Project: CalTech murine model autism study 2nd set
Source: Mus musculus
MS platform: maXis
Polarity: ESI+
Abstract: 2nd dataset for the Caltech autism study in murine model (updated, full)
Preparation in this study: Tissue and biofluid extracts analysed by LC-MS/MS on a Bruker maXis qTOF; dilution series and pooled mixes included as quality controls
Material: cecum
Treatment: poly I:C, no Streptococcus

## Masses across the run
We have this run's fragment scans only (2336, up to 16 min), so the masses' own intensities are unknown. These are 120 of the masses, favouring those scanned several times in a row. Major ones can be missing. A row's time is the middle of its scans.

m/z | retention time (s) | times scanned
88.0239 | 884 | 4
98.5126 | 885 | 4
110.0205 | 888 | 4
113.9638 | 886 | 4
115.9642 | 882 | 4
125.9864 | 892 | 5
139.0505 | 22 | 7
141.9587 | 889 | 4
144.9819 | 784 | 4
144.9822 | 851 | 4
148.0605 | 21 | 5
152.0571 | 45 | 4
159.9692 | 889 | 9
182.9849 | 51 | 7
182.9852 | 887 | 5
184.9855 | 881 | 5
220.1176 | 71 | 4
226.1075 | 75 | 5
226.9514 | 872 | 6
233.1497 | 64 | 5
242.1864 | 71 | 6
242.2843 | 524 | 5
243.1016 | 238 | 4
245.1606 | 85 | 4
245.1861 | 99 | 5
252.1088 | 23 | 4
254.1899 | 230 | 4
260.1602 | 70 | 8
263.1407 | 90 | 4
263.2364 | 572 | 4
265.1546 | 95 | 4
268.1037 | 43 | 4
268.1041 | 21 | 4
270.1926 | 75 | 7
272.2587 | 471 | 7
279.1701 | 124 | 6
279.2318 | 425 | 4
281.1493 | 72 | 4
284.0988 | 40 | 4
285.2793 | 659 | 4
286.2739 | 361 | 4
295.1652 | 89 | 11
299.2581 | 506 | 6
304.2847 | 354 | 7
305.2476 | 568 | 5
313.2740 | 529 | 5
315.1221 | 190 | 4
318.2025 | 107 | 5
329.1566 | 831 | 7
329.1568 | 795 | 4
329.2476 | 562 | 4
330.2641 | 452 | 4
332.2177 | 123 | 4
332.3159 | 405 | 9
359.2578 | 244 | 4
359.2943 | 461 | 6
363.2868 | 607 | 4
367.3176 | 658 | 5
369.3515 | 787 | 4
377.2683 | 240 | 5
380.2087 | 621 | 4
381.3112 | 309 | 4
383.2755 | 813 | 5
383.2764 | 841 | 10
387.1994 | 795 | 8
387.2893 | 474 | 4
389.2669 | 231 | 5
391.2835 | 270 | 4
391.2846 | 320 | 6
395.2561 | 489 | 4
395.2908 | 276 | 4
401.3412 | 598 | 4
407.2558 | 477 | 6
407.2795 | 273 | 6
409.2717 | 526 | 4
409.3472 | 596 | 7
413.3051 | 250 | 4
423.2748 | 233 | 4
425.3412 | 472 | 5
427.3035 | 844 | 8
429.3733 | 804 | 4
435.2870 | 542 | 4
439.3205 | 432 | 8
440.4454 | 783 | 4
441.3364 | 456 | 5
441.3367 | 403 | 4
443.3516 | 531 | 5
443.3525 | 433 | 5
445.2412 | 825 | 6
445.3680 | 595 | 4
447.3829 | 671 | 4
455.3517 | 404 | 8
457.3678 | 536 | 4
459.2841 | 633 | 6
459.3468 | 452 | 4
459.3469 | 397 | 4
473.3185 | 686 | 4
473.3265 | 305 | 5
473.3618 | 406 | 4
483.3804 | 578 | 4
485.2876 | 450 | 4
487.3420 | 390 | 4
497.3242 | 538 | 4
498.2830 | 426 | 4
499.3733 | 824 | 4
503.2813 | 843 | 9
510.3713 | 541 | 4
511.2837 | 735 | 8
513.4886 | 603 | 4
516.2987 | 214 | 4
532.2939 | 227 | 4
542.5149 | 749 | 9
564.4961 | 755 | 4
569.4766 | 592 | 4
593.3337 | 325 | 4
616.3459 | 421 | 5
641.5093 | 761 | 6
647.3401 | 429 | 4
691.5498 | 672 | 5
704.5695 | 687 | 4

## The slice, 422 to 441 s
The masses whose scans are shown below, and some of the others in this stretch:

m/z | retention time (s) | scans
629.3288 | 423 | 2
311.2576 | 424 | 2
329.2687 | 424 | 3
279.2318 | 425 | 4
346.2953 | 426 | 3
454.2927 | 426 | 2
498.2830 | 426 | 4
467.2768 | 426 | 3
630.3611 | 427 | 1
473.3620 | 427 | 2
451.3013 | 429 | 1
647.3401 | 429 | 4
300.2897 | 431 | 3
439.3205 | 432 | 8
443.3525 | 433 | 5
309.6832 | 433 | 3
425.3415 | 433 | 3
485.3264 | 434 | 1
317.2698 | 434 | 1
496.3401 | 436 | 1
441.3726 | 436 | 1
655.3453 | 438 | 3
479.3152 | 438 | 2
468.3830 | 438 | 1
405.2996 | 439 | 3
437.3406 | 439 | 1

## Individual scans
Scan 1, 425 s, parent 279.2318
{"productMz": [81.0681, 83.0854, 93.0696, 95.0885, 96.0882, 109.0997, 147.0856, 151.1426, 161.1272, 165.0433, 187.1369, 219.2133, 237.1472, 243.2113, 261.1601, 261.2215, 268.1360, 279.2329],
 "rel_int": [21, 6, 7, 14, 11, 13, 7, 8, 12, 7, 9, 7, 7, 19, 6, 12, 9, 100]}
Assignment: Neutral losses: H2O to 261.2215, 2 H2O to 243.2113. Composition C18H31O2+; not identified further.

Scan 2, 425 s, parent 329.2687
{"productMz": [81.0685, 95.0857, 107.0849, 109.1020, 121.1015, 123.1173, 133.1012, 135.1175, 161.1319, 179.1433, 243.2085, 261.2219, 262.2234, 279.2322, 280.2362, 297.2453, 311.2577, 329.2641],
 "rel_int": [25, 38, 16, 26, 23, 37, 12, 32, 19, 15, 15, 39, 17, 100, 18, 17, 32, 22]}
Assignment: Composition C19H37O4+; not identified further. Confidence 1.00.

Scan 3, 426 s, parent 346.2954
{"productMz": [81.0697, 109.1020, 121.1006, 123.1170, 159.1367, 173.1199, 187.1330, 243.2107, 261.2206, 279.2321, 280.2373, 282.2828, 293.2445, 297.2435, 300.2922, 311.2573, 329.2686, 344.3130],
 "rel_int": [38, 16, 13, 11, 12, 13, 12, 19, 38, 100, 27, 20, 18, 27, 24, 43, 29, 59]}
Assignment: Assigned product ions: 311.2573 C19H35O3+, 279.2321 C18H31O2+, 81.0697 C6H9+. Likely formula C19H36O4 ([M+NH4]+, ion C19H40NO4+). Confidence 0.96.

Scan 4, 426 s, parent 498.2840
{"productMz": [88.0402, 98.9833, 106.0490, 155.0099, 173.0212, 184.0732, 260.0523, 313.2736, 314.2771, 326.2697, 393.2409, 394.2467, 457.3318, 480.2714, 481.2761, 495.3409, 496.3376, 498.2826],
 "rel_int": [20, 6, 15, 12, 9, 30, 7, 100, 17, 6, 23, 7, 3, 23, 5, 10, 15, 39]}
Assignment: Likely the lipid LPS 16:0 (C22H44NO9P, [M+H]+). Confidence 0.89.

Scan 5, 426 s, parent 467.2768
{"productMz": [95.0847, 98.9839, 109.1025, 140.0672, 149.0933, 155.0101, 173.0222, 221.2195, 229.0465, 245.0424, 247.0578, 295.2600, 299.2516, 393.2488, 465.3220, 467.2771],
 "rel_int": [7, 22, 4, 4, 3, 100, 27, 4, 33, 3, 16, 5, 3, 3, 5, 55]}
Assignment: Fragment formulas: 229.0465 C6H14O7P+, 155.0101 C3H8O5P+, 98.9839 H4O4P+. Likely formula C22H43O8P ([M+H]+, ion C22H44O8P+). Confidence 0.89. Likely class: Glycerophospholipids.

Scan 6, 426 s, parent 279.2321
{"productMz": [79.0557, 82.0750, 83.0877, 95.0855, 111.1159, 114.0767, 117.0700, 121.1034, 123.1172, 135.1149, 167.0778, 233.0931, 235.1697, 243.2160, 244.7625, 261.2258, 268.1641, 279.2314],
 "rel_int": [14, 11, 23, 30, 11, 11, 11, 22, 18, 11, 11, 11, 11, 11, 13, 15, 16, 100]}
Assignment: Composition C18H31O2+; not identified further.

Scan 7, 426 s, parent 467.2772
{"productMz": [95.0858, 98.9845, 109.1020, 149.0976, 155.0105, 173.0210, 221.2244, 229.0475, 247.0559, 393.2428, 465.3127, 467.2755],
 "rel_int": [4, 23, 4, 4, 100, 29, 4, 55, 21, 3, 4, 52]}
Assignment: Assigned product ions: 229.0475 C6H14O7P+, 173.0210 C3H10O6P+, 155.0105 C3H8O5P+, 98.9845 H4O4P+. A weak lead: LPG O-16:2, C22H43O8P, [M+H]+. Confidence 0.64.

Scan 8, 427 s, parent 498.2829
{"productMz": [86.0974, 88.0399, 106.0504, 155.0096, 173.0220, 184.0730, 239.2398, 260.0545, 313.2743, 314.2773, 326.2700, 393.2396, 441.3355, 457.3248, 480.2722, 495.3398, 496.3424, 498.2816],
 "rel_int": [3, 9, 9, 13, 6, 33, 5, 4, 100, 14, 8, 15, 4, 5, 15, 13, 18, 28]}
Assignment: Neutral losses: H2O to 480.2722. Peaks explained: 393.2396 C19H38O6P+, 313.2743 C19H37O3+, 184.0730 C5H15NO4P+. Likely the lipid LPS 16:0 (C22H44NO9P, [M+H]+). Confidence 0.89.

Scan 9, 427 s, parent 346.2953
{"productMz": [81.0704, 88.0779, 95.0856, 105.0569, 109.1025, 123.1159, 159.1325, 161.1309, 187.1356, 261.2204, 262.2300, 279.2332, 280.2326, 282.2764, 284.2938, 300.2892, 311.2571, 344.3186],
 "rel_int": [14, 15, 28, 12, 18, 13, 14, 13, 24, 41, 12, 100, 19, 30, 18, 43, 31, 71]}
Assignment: Neutral losses: CH2O2 to 300.2892. Fragment formulas: 300.2892 C18H38NO2+, 261.2204 C18H29O+. Composition C19H40NO4+; not identified further.

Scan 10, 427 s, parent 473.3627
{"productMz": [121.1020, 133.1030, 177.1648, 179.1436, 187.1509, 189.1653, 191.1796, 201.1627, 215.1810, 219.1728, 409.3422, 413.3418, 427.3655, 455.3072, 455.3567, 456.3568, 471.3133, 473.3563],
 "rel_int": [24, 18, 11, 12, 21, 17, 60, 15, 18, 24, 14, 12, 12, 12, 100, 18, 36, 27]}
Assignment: Neutral losses: C2H4O2 to 413.3418. Composition C30H49O4+; not identified further.

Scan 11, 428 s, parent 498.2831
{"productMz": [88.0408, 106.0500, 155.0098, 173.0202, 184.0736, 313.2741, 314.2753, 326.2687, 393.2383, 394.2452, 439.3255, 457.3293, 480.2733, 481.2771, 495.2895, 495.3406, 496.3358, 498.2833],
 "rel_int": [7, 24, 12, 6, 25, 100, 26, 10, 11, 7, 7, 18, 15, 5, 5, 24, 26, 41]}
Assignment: Neutral losses: H2O to 480.2733. Fragment formulas: 480.2733 C22H43NO8P+, 326.2687 C19H36NO3+, 313.2741 C19H37O3+, 184.0736 C5H15NO4P+, 155.0098 C3H8O5P+, 106.0500 C3H8NO3+. Likely the lipid LPS 16:0 (C22H44NO9P, [M+H]+). Confidence 0.86.

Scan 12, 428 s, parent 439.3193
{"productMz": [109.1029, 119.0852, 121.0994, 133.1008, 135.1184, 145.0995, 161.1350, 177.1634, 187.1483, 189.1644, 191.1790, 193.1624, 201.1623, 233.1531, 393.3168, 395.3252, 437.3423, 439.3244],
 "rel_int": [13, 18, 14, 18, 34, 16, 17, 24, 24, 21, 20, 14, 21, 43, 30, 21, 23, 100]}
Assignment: Low-mass fragments fit 133.1008 C10H13+, 119.0852 C9H11+. Formula: undetermined. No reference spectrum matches.

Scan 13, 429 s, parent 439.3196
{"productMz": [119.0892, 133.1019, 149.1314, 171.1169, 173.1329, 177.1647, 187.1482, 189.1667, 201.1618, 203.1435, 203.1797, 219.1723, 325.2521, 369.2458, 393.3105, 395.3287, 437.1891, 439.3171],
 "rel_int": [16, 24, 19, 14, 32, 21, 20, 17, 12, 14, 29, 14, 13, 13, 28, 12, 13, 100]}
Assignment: Low-mass fragments fit 173.1329 C13H17+, 171.1169 C13H15+, 133.1019 C10H13+. Formula: undetermined. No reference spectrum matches.

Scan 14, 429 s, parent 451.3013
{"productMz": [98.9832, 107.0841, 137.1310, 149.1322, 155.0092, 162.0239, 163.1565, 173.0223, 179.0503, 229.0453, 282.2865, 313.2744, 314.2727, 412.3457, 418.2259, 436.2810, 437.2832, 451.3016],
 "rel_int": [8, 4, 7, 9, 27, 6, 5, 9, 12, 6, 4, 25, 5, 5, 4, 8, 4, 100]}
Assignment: Low-mass fragments fit 149.1322 C11H17+. Formula: undetermined. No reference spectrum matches.

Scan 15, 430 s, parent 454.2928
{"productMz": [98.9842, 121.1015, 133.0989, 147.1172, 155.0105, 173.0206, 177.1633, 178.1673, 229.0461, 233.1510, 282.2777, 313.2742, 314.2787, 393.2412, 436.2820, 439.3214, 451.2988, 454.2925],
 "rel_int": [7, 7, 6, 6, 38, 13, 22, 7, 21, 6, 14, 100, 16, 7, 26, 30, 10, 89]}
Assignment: lysophosphatidylethanolamine; LPE 16:0; C21H44NO7P; [M+H]+.

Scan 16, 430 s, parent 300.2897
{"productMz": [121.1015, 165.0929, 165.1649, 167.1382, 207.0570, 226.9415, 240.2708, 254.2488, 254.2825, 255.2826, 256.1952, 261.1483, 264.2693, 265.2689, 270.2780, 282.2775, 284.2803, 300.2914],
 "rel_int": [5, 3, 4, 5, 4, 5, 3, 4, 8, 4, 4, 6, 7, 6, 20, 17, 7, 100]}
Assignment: Neutral losses: 2 H2O to 264.2693, C2H6O to 254.2488. Composition C18H38NO2+; not identified further.

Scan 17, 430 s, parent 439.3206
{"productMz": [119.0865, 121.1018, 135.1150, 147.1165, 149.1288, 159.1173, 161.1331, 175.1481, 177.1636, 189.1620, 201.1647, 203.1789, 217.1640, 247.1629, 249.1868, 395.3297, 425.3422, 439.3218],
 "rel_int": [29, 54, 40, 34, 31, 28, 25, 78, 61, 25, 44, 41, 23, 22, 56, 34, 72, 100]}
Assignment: Assigned ions: 177.1636 C13H21+, 175.1481 C13H19+. Composition C29H43O3+; not identified further.

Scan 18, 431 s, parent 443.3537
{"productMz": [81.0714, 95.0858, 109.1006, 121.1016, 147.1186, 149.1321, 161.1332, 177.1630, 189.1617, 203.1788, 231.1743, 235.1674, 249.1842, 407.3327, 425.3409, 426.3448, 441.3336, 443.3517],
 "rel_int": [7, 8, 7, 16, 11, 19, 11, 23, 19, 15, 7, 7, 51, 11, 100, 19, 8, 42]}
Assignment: Composition C29H47O3+; not identified further. Confidence 1.00.

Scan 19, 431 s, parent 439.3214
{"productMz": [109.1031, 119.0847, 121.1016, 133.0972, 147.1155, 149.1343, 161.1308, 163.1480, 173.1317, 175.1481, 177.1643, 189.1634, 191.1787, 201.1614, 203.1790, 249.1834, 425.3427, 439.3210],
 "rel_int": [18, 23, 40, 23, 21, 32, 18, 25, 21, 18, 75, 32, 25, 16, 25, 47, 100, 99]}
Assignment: Composition C29H43O3+; not identified further. A better scan would help confirm this.

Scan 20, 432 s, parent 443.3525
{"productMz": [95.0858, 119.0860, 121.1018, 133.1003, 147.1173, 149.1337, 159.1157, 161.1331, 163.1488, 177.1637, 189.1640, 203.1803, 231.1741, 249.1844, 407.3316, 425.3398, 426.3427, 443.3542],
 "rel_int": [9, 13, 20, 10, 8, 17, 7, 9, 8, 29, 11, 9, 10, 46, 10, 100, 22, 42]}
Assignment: Composition C29H47O3+; not identified further. Confidence 1.00.

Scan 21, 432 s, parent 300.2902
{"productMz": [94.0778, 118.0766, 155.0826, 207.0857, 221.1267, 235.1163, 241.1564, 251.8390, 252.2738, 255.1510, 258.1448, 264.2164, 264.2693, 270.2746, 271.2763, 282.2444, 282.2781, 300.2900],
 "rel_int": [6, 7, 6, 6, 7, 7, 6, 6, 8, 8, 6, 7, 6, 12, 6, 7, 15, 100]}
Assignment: Neutral losses: 2 H2O to 264.2693. Composition C18H38NO2+; not identified further.

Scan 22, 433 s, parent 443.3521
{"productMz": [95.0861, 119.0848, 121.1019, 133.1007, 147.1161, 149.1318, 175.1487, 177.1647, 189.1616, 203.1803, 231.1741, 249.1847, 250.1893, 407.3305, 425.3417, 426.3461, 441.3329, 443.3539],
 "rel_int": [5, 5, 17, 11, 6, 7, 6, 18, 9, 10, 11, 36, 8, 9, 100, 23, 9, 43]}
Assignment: Composition C29H47O3+; not identified further. Confidence 1.00.

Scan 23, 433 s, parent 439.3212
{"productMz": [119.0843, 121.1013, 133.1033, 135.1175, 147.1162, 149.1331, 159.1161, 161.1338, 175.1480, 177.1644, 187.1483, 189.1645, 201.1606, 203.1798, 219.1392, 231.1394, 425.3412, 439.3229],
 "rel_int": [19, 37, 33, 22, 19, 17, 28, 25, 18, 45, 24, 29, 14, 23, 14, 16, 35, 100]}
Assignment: Composition C29H43O3+; not identified further. Confidence 1.00.

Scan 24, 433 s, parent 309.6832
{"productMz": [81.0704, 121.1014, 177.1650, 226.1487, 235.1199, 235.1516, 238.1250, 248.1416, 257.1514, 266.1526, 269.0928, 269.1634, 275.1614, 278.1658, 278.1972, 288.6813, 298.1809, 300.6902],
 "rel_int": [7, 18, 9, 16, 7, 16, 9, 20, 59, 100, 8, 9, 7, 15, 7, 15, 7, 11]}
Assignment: Low-mass fragments fit 81.0704 C6H9+. Formula: undetermined. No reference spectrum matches.

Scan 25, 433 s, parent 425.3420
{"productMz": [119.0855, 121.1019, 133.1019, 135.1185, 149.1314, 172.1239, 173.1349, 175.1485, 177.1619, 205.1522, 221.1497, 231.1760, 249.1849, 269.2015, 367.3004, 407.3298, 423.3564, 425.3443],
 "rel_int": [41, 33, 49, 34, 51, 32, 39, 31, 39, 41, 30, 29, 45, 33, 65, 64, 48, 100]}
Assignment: Low-mass fragments fit 119.0855 C9H11+. Formula: undetermined. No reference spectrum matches.

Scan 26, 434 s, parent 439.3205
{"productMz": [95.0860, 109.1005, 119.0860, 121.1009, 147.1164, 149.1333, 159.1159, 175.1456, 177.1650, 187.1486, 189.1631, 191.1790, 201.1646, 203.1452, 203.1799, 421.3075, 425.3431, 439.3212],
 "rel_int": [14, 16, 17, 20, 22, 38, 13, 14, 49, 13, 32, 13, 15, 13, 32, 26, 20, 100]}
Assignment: Composition C29H43O3+; not identified further. Confidence 1.00.

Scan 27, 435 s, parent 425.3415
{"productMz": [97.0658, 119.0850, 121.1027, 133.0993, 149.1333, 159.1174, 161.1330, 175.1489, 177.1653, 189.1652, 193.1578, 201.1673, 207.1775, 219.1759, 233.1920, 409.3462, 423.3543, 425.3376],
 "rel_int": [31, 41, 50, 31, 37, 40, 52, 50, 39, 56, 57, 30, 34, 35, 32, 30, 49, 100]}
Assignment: Low-mass fragments fit 161.1330 C12H17+, 159.1174 C12H15+, 119.0850 C9H11+. Formula: undetermined. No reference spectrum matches.

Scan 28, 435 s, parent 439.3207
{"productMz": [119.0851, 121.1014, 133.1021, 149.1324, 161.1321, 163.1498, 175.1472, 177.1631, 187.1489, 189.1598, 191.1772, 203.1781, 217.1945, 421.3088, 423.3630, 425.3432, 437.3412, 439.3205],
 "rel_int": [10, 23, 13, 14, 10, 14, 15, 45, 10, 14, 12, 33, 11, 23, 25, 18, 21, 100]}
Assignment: Composition C29H43O3+; not identified further. A better scan would help confirm this. Confidence 0.94.

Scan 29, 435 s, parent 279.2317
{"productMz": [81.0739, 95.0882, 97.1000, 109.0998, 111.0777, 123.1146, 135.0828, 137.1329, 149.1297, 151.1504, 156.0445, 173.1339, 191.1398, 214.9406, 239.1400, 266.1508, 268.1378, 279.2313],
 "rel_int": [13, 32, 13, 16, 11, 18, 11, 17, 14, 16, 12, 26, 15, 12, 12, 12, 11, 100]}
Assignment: Composition C18H31O2+; not identified further. Much of the strong signal is not assigned to this ion.

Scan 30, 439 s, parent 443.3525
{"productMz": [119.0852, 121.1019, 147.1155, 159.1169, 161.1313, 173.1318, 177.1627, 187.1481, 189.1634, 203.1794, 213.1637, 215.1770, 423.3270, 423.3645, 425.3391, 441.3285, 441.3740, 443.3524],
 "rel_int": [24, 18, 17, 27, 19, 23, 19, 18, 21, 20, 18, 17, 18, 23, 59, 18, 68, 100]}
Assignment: Composition C29H47O3+; not identified further.

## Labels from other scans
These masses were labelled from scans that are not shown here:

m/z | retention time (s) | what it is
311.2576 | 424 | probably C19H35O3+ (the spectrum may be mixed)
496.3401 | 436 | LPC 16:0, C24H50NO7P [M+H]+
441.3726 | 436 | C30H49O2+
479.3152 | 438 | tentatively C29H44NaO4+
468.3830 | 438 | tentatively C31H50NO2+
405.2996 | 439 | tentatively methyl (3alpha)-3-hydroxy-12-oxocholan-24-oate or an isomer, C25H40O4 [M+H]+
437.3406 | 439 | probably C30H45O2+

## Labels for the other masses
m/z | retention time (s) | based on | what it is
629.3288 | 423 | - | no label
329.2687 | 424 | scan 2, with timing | probably [M+H]+ of the molecule that gives 346.2953 (C19H36O4)
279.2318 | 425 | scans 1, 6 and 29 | probably C18H31O2+
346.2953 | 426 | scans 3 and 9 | probably C19H36O4 [M+NH4]+
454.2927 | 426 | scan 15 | LPE 16:0, C21H44NO7P [M+H]+
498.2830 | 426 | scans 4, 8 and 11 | likely LPS 16:0, C22H44NO9P [M+H]+
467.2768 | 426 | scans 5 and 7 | tentatively LPG O-16:2, C22H43O8P [M+H]+
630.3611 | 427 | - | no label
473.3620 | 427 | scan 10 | probably C30H49O4+
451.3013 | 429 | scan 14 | no label
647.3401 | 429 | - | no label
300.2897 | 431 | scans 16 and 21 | probably C18H38NO2+
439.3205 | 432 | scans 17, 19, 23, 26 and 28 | probably C29H43O3+
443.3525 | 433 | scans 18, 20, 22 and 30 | C29H47O3+
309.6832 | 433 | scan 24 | no label
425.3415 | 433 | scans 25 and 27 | no label
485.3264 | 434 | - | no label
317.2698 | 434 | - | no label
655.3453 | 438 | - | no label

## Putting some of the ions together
- At 426 s, 2 masses probably come from one molecule, C19H36O4: 346.2953 [M+NH4]+ and 329.2687 [M+H]+.